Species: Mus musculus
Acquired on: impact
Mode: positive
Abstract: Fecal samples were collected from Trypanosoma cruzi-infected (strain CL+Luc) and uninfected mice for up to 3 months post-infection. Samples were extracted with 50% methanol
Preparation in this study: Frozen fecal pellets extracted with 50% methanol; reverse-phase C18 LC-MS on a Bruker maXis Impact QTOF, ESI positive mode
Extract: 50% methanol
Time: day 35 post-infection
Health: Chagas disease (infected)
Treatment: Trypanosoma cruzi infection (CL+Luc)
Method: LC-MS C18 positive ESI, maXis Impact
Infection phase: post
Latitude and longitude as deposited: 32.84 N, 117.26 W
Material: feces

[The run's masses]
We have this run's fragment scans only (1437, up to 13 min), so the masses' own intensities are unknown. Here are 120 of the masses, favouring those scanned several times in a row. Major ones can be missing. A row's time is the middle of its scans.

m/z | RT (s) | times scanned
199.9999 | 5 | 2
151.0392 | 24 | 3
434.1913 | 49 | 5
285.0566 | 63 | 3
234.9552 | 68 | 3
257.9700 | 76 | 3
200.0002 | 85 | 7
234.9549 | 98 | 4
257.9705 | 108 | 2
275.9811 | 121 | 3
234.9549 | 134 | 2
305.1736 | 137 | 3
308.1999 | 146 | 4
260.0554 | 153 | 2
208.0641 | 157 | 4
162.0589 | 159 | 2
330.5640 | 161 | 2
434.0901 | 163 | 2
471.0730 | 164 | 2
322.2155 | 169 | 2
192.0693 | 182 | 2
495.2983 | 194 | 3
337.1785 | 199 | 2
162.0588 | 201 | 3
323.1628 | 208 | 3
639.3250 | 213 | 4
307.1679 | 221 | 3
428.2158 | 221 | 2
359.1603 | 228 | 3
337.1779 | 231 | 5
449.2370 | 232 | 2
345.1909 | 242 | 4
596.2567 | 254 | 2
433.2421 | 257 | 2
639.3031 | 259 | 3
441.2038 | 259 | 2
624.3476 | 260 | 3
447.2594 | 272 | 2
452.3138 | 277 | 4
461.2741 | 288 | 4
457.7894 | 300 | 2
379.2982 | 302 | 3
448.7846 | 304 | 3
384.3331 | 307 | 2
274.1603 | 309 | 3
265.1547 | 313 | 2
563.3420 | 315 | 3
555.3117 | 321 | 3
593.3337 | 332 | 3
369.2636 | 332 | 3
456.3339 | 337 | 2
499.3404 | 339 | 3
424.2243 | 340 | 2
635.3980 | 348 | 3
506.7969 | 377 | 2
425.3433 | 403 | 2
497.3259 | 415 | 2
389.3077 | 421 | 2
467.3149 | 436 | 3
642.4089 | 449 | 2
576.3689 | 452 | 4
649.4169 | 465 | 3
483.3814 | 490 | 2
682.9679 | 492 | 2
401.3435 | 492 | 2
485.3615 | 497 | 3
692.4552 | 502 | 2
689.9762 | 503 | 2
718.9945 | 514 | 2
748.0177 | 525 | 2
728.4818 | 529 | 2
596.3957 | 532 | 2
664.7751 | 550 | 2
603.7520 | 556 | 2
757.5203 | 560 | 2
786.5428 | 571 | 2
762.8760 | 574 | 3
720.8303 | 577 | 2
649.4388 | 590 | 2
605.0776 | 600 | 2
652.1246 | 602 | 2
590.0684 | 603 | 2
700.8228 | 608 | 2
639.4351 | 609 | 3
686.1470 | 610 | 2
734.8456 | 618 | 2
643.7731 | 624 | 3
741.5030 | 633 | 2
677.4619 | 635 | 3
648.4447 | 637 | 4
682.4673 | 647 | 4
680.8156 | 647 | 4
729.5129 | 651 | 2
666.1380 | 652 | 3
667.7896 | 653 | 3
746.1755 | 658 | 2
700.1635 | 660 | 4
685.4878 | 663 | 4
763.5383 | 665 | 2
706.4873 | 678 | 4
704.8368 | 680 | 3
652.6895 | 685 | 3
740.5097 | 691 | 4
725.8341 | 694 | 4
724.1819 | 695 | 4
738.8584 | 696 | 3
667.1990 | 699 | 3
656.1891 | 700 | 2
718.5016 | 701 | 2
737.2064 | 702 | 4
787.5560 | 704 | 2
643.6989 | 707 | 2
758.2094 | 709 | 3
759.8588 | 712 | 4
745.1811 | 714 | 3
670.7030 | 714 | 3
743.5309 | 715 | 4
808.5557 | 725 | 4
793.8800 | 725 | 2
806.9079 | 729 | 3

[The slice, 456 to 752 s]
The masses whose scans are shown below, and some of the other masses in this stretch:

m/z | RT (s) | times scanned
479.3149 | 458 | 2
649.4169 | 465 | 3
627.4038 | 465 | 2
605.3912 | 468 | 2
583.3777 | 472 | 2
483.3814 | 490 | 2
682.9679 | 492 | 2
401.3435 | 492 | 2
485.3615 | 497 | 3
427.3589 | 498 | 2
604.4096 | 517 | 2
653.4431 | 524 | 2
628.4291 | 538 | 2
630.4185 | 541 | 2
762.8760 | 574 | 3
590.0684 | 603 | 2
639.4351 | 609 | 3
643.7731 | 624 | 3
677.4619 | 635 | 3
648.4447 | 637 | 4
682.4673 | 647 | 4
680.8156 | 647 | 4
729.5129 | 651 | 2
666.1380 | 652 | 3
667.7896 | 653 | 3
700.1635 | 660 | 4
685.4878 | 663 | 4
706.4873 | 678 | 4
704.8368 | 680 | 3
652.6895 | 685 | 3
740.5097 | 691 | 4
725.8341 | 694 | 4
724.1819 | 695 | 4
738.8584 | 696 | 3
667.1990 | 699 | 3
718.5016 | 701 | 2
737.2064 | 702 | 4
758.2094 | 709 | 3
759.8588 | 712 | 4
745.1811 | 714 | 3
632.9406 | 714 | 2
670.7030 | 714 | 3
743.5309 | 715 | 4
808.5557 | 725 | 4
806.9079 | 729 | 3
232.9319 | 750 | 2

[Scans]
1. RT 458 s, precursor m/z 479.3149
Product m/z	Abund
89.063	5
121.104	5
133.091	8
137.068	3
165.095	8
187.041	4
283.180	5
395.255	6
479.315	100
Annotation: Ion formula probably C29H44NaO4+. This scan alone may not settle the call.

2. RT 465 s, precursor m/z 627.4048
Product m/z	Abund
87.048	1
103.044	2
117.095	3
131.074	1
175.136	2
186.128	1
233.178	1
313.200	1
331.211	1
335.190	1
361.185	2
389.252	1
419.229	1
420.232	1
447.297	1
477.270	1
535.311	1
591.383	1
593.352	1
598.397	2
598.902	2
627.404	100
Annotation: Losses from the precursor: 2 H2O to 591.383. No formula scored well. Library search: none.

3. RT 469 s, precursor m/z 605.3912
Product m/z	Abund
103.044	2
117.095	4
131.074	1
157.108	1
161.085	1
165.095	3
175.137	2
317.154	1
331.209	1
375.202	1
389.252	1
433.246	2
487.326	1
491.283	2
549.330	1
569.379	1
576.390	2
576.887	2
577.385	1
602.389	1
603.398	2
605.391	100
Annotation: Losses from the precursor: C4H8 to 549.330. No formula scored well. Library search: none.

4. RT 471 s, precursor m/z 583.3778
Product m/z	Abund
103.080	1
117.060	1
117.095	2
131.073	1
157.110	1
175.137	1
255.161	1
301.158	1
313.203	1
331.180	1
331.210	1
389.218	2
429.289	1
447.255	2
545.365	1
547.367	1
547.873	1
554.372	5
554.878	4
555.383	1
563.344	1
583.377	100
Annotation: Losses from the precursor: CO to 555.383. No formula scored well. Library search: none.

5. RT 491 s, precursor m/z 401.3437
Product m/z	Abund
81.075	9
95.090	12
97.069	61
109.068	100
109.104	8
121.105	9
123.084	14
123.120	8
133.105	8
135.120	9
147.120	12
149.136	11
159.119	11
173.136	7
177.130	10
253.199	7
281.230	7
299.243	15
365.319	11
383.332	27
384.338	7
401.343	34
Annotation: C27H45O2+; most likely C27H44O2 as [M+H]+. No structure assigned. Some main peaks are unassigned, so the spectrum may be mixed.

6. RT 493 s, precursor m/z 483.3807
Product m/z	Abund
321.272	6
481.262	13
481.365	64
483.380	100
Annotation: Ion formula probably C30H52NaO3+. This scan alone may not settle the call.

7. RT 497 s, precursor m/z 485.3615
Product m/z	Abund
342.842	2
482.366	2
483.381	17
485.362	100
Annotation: The ion is C29H50NaO4+. This ion alone may not settle the call.

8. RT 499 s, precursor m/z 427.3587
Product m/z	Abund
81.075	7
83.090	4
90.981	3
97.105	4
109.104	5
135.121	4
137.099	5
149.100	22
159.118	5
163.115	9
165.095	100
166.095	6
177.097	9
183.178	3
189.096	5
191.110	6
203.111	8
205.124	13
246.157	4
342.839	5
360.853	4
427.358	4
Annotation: The ion is C29H47O2+. This scan alone may not settle the call. Some main peaks are unassigned, so the spectrum may be mixed.

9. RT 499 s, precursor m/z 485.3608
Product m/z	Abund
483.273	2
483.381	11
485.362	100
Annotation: The ion is C29H50NaO4+. This ion alone may not settle the call.

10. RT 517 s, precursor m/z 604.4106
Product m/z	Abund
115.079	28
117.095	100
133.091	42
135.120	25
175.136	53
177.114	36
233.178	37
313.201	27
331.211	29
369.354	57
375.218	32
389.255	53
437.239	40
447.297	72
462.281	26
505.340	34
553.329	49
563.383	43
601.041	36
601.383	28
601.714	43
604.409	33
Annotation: Ion formula probably C28H62NO10S+. This spectrum alone may not be enough to confirm it.

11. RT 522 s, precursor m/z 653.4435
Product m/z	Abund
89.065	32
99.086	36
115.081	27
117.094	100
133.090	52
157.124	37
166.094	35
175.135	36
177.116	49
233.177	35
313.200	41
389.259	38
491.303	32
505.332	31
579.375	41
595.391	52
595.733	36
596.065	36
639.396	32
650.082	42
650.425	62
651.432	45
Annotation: No formula scored well. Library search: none.

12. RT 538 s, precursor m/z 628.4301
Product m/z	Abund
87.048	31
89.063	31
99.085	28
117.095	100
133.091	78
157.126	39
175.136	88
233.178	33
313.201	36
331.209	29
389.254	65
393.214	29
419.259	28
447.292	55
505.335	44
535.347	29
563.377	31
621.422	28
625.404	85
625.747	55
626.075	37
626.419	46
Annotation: Reads as siloxane background ion. This scan alone may not settle the call.

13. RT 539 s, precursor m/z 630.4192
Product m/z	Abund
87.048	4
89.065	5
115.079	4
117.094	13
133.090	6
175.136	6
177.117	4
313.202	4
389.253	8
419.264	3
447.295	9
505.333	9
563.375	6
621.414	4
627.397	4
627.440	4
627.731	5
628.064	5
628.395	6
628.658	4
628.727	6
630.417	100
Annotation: Reads as siloxane background ion. This scan alone may not settle the call.

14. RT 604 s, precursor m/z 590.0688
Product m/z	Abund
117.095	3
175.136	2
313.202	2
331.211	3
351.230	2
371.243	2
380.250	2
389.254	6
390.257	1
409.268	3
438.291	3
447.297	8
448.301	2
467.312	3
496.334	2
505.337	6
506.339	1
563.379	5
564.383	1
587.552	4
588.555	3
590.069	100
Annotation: Reads as inorganic or metal-containing ion. This scan alone may not settle the call.

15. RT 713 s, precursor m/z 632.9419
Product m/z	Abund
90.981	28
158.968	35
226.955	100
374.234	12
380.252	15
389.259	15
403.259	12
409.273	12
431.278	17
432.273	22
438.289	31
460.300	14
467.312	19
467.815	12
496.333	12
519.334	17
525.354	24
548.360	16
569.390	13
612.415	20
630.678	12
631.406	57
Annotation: Reads as inorganic or metal-containing ion. This scan alone may not settle the call.

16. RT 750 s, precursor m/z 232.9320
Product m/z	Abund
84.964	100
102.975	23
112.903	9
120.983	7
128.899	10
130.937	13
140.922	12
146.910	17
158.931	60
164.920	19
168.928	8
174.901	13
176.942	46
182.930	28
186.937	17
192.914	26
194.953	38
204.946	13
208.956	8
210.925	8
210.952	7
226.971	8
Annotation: Reads as inorganic or metal-containing ion.

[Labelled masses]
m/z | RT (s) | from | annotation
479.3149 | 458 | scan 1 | tentatively C29H44NaO4+
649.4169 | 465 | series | likely an ethoxylated polymer, one of a series 44.026 Da apart in neutral mass
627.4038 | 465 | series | likely an ethoxylated polymer, one of a series 44.026 Da apart in neutral mass
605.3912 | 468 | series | likely an ethoxylated polymer, one of a series 44.026 Da apart in neutral mass
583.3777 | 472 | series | likely an ethoxylated polymer, one of a series 44.026 Da apart in neutral mass
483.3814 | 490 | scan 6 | tentatively C30H52NaO3+
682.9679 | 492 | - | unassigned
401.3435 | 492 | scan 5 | probably C27H44O2 [M+H]+ (the spectrum may be mixed)
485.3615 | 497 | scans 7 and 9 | probably C29H50NaO4+
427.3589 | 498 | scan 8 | probably C29H47O2+ (the spectrum may be mixed)
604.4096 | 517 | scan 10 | tentatively C28H62NO10S+
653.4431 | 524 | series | likely an ethoxylated polymer, one of a series 44.026 Da apart in neutral mass
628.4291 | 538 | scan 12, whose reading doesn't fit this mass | unassigned
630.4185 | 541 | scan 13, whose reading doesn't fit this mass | unassigned
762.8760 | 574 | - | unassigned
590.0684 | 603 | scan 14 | probably an inorganic or metal-containing ion
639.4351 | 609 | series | likely an ethoxylated polymer, one of a series 44.026 Da apart in neutral mass
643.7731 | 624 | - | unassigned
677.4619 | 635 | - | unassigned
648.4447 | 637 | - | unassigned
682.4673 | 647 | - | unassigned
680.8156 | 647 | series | likely an ethoxylated polymer, one of a series 44.026 Da apart in neutral mass
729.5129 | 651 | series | likely an ethoxylated polymer, one of a series 44.026 Da apart in neutral mass
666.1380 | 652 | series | likely an ethoxylated polymer, one of a series 44.026 Da apart in neutral mass
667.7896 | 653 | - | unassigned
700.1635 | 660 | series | likely an ethoxylated polymer, one of a series 44.026 Da apart in neutral mass
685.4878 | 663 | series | likely an ethoxylated polymer, one of a series 44.026 Da apart in neutral mass
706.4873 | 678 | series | likely an ethoxylated polymer, one of a series 44.026 Da apart in neutral mass
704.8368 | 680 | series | likely an ethoxylated polymer, one of a series 44.026 Da apart in neutral mass
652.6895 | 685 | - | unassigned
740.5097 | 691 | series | likely an ethoxylated polymer, one of a series 44.026 Da apart in neutral mass
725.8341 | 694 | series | likely an ethoxylated polymer, one of a series 44.026 Da apart in neutral mass
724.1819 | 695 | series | likely an ethoxylated polymer, one of a series 44.026 Da apart in neutral mass
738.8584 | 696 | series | likely an ethoxylated polymer, one of a series 44.026 Da apart in neutral mass
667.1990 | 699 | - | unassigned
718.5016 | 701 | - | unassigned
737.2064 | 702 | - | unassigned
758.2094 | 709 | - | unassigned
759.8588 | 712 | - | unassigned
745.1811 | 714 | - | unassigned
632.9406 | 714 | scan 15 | probably an inorganic or metal-containing ion
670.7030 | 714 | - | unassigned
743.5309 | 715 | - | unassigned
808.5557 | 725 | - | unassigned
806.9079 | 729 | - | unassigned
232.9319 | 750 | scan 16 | probably an inorganic or metal-containing ion